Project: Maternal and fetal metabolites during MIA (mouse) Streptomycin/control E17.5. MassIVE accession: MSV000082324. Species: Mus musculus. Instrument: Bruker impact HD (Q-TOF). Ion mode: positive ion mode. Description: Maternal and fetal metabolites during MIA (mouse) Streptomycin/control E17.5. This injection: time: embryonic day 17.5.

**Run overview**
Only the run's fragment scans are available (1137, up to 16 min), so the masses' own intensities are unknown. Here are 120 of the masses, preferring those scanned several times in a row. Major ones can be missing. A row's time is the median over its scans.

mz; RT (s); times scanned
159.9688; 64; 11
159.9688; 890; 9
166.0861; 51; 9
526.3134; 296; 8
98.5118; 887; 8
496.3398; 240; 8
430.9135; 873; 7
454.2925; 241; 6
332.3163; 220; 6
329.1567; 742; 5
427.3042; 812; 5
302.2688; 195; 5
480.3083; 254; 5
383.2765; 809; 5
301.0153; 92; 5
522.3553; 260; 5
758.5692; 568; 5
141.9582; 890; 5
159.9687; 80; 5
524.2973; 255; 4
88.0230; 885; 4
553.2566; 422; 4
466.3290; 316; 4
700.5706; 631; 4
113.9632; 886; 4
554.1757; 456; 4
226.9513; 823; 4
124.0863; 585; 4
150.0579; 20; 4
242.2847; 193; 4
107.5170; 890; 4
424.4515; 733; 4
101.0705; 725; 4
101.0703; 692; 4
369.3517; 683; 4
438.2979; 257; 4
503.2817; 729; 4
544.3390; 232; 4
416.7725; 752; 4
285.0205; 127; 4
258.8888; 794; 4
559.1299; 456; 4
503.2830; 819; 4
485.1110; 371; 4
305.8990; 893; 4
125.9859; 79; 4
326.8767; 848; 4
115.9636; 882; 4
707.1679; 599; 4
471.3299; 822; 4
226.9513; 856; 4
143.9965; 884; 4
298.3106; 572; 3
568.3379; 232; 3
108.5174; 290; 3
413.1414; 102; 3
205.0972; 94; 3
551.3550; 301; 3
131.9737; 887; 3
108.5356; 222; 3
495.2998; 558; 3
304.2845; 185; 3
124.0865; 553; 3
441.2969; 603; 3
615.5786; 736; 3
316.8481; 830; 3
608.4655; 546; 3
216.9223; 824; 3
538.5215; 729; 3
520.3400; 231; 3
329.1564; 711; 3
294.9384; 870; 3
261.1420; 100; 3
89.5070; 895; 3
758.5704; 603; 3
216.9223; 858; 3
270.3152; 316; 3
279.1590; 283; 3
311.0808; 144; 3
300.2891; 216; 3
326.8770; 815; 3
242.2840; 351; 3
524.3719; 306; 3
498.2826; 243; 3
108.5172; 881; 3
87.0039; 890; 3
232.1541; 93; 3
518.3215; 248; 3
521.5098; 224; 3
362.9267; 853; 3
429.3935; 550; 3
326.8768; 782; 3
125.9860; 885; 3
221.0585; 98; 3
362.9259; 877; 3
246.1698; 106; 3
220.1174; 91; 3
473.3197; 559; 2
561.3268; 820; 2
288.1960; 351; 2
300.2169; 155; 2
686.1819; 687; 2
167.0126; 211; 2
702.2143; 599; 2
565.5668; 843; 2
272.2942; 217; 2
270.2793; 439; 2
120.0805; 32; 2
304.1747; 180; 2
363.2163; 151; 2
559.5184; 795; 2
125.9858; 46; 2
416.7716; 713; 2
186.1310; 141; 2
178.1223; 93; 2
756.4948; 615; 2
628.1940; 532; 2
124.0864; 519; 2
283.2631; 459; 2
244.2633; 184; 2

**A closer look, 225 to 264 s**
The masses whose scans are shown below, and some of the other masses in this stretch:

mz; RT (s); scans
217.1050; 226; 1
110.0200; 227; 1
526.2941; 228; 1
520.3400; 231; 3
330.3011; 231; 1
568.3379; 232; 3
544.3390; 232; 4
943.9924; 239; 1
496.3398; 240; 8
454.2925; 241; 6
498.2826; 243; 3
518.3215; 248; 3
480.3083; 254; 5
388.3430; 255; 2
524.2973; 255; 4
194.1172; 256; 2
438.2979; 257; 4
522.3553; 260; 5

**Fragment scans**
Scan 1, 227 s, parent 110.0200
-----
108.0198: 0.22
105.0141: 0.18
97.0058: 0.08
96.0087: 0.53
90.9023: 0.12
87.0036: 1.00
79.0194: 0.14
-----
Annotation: Likely inorganic or metal-containing ion. Estimated probability 0.92.

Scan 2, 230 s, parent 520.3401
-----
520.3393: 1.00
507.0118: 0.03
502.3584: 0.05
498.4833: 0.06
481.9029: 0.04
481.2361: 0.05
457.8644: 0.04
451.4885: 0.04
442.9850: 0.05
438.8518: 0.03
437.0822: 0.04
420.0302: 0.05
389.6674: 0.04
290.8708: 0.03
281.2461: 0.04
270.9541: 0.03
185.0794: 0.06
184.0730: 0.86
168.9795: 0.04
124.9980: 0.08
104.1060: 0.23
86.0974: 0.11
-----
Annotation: LPC 18:2, C26H50NO7P, [M+H]+; lysophosphatidylcholine by its class-specific fragments.
Peak assignments:
m/z 520.3393 C26H51NO7P+ precursor
m/z 281.2461 C18H33O2+
m/z 184.0730 C5H15NO4P+
m/z 104.1060 C5H14NO+
m/z 86.0974 C5H12N+

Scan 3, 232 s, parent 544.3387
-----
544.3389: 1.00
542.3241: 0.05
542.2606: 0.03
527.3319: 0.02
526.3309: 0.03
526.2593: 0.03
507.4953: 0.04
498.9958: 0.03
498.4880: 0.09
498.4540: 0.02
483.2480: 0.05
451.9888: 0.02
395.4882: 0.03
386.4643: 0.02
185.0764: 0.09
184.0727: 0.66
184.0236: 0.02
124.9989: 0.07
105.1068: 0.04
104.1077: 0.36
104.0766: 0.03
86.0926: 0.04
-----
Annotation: [M+H]+ of LPC 20:4, C28H50NO7P (rule-based lipid annotation).
Peak assignments:
m/z 544.3389 C28H51NO7P+ precursor
m/z 526.3309 C28H49NO6P+ (loss of H2O)
m/z 184.0727 C5H15NO4P+
m/z 124.9989 C2H6O4P+
m/z 104.1077 C5H14NO+

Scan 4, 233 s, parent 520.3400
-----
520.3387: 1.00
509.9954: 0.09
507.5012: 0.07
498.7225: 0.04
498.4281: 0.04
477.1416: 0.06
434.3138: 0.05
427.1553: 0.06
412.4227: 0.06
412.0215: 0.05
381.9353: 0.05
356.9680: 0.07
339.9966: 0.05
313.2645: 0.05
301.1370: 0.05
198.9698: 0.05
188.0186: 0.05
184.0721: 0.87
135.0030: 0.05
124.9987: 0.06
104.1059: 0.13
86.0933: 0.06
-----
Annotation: Fragments are those of a lysophosphatidylcholine. Mass fits LPC 18:2, C26H50NO7P, as [M+H]+. Double-bond position and branching are not determined.
Peak assignments:
m/z 520.3387 C26H51NO7P+ precursor
m/z 104.1059 C5H14NO+

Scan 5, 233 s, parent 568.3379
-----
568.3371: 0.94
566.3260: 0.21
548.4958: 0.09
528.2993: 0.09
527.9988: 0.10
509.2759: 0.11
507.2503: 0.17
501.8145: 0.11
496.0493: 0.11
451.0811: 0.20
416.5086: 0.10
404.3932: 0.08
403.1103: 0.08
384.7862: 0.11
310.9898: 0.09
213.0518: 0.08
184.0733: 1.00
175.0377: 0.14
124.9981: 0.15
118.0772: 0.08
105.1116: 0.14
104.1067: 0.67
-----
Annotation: LPC 22:6, C30H50NO7P, [M+H]+; lysophosphatidylcholine by its class-specific fragments.
Peak assignments:
m/z 568.3371 C30H51NO7P+ precursor
m/z 213.0518 C6H14O6P+
m/z 184.0733 C5H15NO4P+
m/z 175.0377 C3H12O6P+
m/z 104.1067 C5H14NO+

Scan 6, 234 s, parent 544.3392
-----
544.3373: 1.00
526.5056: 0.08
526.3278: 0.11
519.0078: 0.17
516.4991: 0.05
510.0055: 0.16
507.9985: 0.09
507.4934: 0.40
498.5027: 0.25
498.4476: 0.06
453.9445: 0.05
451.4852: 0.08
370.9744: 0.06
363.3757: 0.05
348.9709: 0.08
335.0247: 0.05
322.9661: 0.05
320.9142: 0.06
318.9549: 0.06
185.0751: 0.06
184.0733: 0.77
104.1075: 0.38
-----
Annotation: Lipid: LPC 20:4 (C28H50NO7P, [M+H]+).
Peak assignments:
m/z 544.3373 C28H51NO7P+ precursor
m/z 526.3278 C28H49NO6P+ (loss of H2O)
m/z 184.0733 C5H15NO4P+
m/z 104.1075 C5H14NO+

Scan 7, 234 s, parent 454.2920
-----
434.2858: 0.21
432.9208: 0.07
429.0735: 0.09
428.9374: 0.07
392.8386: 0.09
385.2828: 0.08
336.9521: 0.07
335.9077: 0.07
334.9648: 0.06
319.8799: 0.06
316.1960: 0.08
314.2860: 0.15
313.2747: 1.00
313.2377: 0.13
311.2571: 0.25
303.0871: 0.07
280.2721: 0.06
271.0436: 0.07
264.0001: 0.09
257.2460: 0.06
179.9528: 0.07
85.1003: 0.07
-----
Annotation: LPE 16:0, C21H44NO7P, [M+H]+; lysophosphatidylethanolamine by its class-specific fragments.
Peak assignments:
m/z 313.2747 C19H37O3+
m/z 313.2377 C18H33O4+
m/z 311.2571 C19H35O3+
m/z 257.2460 C16H33O2+
m/z 85.1003 C6H13+

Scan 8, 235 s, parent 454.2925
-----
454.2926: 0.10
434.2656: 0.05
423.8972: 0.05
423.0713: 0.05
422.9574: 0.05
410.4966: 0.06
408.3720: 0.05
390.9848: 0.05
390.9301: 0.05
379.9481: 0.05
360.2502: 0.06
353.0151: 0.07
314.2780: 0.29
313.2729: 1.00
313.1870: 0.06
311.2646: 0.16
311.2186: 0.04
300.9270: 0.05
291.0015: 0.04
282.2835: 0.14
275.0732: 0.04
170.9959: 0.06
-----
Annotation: Lipid: LPE 16:0 (C21H44NO7P, [M+H]+).
Peak assignments:
m/z 454.2926 C21H45NO7P+ precursor
m/z 313.2729 C19H37O3+

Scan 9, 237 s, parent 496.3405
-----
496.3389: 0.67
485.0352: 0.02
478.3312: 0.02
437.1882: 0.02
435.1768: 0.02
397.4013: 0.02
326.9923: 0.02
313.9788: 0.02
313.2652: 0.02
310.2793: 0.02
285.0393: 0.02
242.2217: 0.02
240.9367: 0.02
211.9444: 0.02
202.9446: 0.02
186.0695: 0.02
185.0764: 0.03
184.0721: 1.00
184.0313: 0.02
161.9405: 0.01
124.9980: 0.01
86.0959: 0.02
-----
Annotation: Ion formula C24H51NO7P+; adduct and structure open. Estimated probability 1.00. Likely class: Glycerophospholipids.

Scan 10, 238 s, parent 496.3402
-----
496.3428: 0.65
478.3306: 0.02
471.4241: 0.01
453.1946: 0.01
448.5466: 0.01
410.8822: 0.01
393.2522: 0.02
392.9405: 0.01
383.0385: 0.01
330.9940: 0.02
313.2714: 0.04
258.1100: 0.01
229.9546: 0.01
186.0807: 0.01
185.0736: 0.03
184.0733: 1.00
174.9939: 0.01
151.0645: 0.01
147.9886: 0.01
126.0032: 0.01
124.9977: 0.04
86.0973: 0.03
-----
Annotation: Ion formula C24H51NO7P+; adduct and structure open. Estimated probability 0.99.
Peak assignments:
m/z 496.3428 C24H51NO7P+ precursor
m/z 184.0733 C5H15NO4P+

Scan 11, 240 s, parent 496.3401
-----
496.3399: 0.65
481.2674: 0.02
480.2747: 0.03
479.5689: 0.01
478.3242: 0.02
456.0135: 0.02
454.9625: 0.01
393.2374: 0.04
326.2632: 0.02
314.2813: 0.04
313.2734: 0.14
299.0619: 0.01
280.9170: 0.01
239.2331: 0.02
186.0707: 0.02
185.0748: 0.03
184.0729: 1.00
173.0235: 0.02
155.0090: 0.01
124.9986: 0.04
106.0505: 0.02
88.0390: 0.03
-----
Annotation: Ion formula C24H51NO7P+; adduct and structure open. Estimated probability 1.00.
Peak assignments:
m/z 496.3399 C24H51NO7P+ precursor
m/z 313.2734 C19H37O3+
m/z 184.0729 C5H15NO4P+

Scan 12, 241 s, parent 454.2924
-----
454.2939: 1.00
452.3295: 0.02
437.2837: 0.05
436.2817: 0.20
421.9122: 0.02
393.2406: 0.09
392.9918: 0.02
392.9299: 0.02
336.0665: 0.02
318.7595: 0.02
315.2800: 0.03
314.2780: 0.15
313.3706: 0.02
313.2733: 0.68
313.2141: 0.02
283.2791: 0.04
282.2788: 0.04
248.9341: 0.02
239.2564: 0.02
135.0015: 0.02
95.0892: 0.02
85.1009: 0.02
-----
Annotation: Fragments are those of a lysophosphatidylethanolamine. Mass fits LPE 16:0, C21H44NO7P, as [M+H]+.
Peak assignments:
m/z 454.2939 C21H45NO7P+ precursor
m/z 436.2817 C21H43NO6P+ (loss of H2O)
m/z 393.2406 C19H38O6P+ (loss of C2H7NO)
m/z 313.2733 C19H37O3+
m/z 282.2788 C18H36NO+

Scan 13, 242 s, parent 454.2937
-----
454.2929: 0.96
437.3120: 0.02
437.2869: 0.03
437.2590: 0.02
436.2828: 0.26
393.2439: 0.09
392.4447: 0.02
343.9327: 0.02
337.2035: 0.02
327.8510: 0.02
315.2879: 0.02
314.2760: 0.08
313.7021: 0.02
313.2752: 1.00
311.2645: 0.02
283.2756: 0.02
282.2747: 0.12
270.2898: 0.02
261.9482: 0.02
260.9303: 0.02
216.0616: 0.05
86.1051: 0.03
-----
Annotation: lysophosphatidylethanolamine; LPE 16:0; C21H44NO7P; [M+H]+.
Peak assignments:
m/z 454.2929 C21H45NO7P+ precursor
m/z 436.2828 C21H43NO6P+ (loss of H2O)
m/z 393.2439 C19H38O6P+ (loss of C2H7NO)
m/z 313.2752 C19H37O3+

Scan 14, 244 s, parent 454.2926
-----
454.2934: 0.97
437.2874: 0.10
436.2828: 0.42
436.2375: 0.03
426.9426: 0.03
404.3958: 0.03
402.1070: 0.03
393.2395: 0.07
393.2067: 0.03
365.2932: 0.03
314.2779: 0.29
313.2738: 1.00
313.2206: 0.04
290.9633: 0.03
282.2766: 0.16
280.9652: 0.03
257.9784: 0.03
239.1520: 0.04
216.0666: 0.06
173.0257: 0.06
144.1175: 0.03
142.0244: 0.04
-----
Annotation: LPE 16:0, C21H44NO7P, [M+H]+; lysophosphatidylethanolamine by its class-specific fragments. Branching and the place of the chain on the backbone are not determined.
Peak assignments:
m/z 454.2934 C21H45NO7P+ precursor
m/z 436.2828 C21H43NO6P+ (loss of H2O)
m/z 393.2395 C19H38O6P+ (loss of C2H7NO)
m/z 313.2738 C19H37O3+

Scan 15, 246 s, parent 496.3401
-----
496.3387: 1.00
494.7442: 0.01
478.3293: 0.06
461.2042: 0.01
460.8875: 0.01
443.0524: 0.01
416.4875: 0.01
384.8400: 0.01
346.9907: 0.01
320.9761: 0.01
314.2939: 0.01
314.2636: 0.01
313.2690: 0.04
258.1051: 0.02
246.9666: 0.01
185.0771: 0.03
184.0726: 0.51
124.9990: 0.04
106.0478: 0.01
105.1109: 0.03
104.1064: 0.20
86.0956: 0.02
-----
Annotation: Lipid: LPC 16:0 (C24H50NO7P, [M+H]+).
Peak assignments:
m/z 496.3387 C24H51NO7P+ precursor
m/z 478.3293 C24H49NO6P+ (loss of H2O)
m/z 184.0726 C5H15NO4P+
m/z 124.9990 C2H6O4P+
m/z 104.1064 C5H14NO+

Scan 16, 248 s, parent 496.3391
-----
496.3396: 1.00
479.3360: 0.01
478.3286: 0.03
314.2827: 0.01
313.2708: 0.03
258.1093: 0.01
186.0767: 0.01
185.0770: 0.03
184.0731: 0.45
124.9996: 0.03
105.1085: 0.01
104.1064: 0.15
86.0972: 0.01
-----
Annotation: Fragments are those of a lysophosphatidylcholine. Mass fits LPC 16:0, C24H50NO7P, as [M+H]+.
Peak assignments:
m/z 496.3396 C24H51NO7P+ precursor
m/z 478.3286 C24H49NO6P+ (loss of H2O)
m/z 184.0731 C5H15NO4P+
m/z 124.9996 C2H6O4P+
m/z 104.1064 C5H14NO+

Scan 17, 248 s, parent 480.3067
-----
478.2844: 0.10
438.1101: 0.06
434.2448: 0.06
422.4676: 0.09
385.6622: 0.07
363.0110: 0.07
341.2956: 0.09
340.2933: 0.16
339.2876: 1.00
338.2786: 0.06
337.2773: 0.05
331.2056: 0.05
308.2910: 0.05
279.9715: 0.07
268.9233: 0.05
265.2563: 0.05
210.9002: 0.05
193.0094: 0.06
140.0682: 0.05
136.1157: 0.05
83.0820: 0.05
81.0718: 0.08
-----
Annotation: Lipid: LPE 18:1 (C23H46NO7P, [M+H]+).
Peak assignments:
m/z 339.2876 C21H39O3+
m/z 337.2773 C21H37O3+
m/z 331.2056 C17H32O4P+

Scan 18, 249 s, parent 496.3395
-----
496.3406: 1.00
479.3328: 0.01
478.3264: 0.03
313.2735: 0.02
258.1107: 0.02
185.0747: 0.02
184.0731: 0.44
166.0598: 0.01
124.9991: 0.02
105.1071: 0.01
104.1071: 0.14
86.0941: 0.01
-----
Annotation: Fragments are those of a lysophosphatidylcholine. Mass fits LPC 16:0, C24H50NO7P, as [M+H]+.
Peak assignments:
m/z 496.3406 C24H51NO7P+ precursor
m/z 478.3264 C24H49NO6P+ (loss of H2O)
m/z 313.2735 C19H37O3+
m/z 184.0731 C5H15NO4P+
m/z 124.9991 C2H6O4P+
m/z 104.1071 C5H14NO+

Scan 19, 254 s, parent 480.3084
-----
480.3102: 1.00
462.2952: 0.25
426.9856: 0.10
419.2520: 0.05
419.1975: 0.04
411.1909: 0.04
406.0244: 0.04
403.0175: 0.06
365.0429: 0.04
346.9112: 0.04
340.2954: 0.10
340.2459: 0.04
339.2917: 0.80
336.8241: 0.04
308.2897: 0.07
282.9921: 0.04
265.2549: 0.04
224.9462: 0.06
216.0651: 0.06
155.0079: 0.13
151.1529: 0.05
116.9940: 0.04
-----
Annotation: LPE 18:1, C23H46NO7P, [M+H]+; lysophosphatidylethanolamine by its class-specific fragments.
Peak assignments:
m/z 480.3102 C23H47NO7P+ precursor
m/z 462.2952 C23H45NO6P+ (loss of H2O)
m/z 339.2917 C21H39O3+
m/z 265.2549 C18H33O+

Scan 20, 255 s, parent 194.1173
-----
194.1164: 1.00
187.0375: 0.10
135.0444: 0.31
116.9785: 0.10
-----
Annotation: Ion formula C11H16NO2+; adduct and structure open. Estimated probability 0.90.
Peak assignments:
m/z 194.1164 C11H16NO2+ precursor
m/z 135.0444 C8H7O2+ (loss of C3H9N)

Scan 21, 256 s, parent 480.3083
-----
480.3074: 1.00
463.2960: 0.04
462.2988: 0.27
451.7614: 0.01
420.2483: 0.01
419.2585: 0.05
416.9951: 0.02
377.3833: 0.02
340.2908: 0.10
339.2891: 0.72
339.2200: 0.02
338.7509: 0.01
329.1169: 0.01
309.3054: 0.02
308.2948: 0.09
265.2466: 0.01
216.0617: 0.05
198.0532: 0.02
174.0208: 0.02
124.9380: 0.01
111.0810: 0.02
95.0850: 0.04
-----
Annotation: lysophosphatidylethanolamine; LPE 18:1; C23H46NO7P; [M+H]+. The chain is known only by its carbons and double bonds.
Peak assignments:
m/z 480.3074 C23H47NO7P+ precursor
m/z 462.2988 C23H45NO6P+ (loss of H2O)
m/z 419.2585 C21H40O6P+ (loss of C2H7NO)
m/z 339.2891 C21H39O3+
m/z 308.2948 C20H38NO+
m/z 95.0850 C7H11+

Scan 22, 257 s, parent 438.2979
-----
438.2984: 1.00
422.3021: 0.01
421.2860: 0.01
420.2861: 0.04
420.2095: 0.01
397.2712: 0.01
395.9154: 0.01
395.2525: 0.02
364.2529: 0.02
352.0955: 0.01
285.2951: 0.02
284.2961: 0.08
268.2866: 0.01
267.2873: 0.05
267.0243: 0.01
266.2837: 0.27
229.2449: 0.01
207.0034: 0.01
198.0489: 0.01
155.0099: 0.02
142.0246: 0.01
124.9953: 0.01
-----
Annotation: Ion C21H45NO6P+, likely [M+H]+ of C21H44NO6P; structure open. Estimated probability 0.94. Likely class: Glycerophospholipids.
Peak assignments:
m/z 438.2984 C21H45NO6P+ precursor
m/z 420.2861 C21H43NO5P+ (loss of H2O)
m/z 284.2961 C18H38NO+
m/z 266.2837 C18H36N+
m/z 155.0099 C3H8O5P+

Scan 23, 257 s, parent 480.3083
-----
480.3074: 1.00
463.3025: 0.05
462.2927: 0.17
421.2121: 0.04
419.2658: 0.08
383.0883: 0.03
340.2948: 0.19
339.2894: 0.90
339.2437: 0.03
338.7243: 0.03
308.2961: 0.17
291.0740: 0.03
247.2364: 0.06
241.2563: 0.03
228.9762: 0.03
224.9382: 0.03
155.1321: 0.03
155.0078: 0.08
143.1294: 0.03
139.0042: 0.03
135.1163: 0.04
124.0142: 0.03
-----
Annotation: LPE 18:1, C23H46NO7P, [M+H]+; lysophosphatidylethanolamine by its class-specific fragments. Double-bond position and branching are not determined.
Peak assignments:
m/z 480.3074 C23H47NO7P+ precursor
m/z 339.2894 C21H39O3+
m/z 308.2961 C20H38NO+
m/z 135.1163 C10H15+

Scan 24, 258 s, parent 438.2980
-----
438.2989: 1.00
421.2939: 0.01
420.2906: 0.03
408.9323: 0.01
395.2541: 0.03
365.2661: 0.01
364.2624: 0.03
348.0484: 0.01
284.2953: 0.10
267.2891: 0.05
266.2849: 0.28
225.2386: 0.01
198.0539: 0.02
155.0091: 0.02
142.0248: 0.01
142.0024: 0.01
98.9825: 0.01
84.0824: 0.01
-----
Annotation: C21H44NO6P, [M+H]+: LPE O-16:1 or an isomer (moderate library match).
Peak assignments:
m/z 438.2989 C21H45NO6P+ precursor
m/z 420.2906 C21H43NO5P+ (loss of H2O)
m/z 364.2624 C18H39NO4P+ (loss of C3H6O2)
m/z 284.2953 C18H38NO+
m/z 266.2849 C18H36N+

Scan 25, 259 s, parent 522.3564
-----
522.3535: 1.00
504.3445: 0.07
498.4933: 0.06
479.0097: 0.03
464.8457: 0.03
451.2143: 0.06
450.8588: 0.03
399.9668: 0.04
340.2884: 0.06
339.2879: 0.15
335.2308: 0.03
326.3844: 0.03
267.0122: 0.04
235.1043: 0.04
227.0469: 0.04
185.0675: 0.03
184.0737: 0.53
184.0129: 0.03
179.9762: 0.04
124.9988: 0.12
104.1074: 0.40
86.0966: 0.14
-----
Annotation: [M+H]+ of LPC 18:1, C26H52NO7P (rule-based lipid annotation).
Peak assignments:
m/z 522.3535 C26H53NO7P+ precursor
m/z 504.3445 C26H51NO6P+ (loss of H2O)
m/z 339.2879 C21H39O3+
m/z 227.0469 C10H12O4P+
m/z 184.0737 C5H15NO4P+
m/z 104.1074 C5H14NO+
m/z 86.0966 C5H12N+

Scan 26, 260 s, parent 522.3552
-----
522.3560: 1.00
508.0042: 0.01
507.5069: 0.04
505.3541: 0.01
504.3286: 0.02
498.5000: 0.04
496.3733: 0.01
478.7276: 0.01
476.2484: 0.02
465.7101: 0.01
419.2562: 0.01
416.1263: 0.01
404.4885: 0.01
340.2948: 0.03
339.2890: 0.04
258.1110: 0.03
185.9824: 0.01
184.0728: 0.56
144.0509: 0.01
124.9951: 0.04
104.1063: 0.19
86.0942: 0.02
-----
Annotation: lysophosphatidylcholine; LPC 18:1; C26H52NO7P; [M+H]+.
Peak assignments:
m/z 522.3560 C26H53NO7P+ precursor
m/z 339.2890 C21H39O3+
m/z 184.0728 C5H15NO4P+
m/z 104.1063 C5H14NO+

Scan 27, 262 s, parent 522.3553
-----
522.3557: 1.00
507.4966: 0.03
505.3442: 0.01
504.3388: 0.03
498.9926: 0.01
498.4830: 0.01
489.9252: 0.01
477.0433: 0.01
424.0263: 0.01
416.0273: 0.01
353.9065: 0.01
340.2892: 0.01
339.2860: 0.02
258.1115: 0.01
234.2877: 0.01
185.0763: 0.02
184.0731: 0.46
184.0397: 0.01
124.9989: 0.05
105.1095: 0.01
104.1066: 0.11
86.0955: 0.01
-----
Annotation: Level 3: LPC 18:1 | C26H52NO7P | [M+H]+.
Peak assignments:
m/z 522.3557 C26H53NO7P+ precursor
m/z 184.0731 C5H15NO4P+
m/z 124.9989 C2H6O4P+
m/z 104.1066 C5H14NO+

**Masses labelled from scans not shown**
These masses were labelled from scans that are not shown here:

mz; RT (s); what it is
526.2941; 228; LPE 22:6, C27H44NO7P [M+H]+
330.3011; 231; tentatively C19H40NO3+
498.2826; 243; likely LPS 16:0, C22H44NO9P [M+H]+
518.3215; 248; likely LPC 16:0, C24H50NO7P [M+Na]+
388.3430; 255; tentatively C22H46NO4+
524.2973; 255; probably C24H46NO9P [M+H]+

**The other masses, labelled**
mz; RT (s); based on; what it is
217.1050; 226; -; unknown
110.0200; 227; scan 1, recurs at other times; probably an inorganic or metal-containing ion (perhaps background, or a peak's tail)
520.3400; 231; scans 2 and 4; LPC 18:2, C26H50NO7P [M+H]+
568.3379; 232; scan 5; LPC 22:6, C30H50NO7P [M+H]+
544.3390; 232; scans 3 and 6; LPC 20:4, C28H50NO7P [M+H]+
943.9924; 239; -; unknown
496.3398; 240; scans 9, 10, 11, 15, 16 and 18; LPC 16:0, C24H50NO7P [M+H]+
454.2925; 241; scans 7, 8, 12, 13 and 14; LPE 16:0, C21H44NO7P [M+H]+
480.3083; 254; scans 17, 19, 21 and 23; LPE 18:1, C23H46NO7P [M+H]+
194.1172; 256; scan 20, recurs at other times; C11H16NO2+ (perhaps background, or a peak's tail)
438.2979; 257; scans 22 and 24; tentatively LPE O-16:1 or an isomer, C21H44NO6P [M+H]+
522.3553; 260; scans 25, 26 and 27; LPC 18:1, C26H52NO7P [M+H]+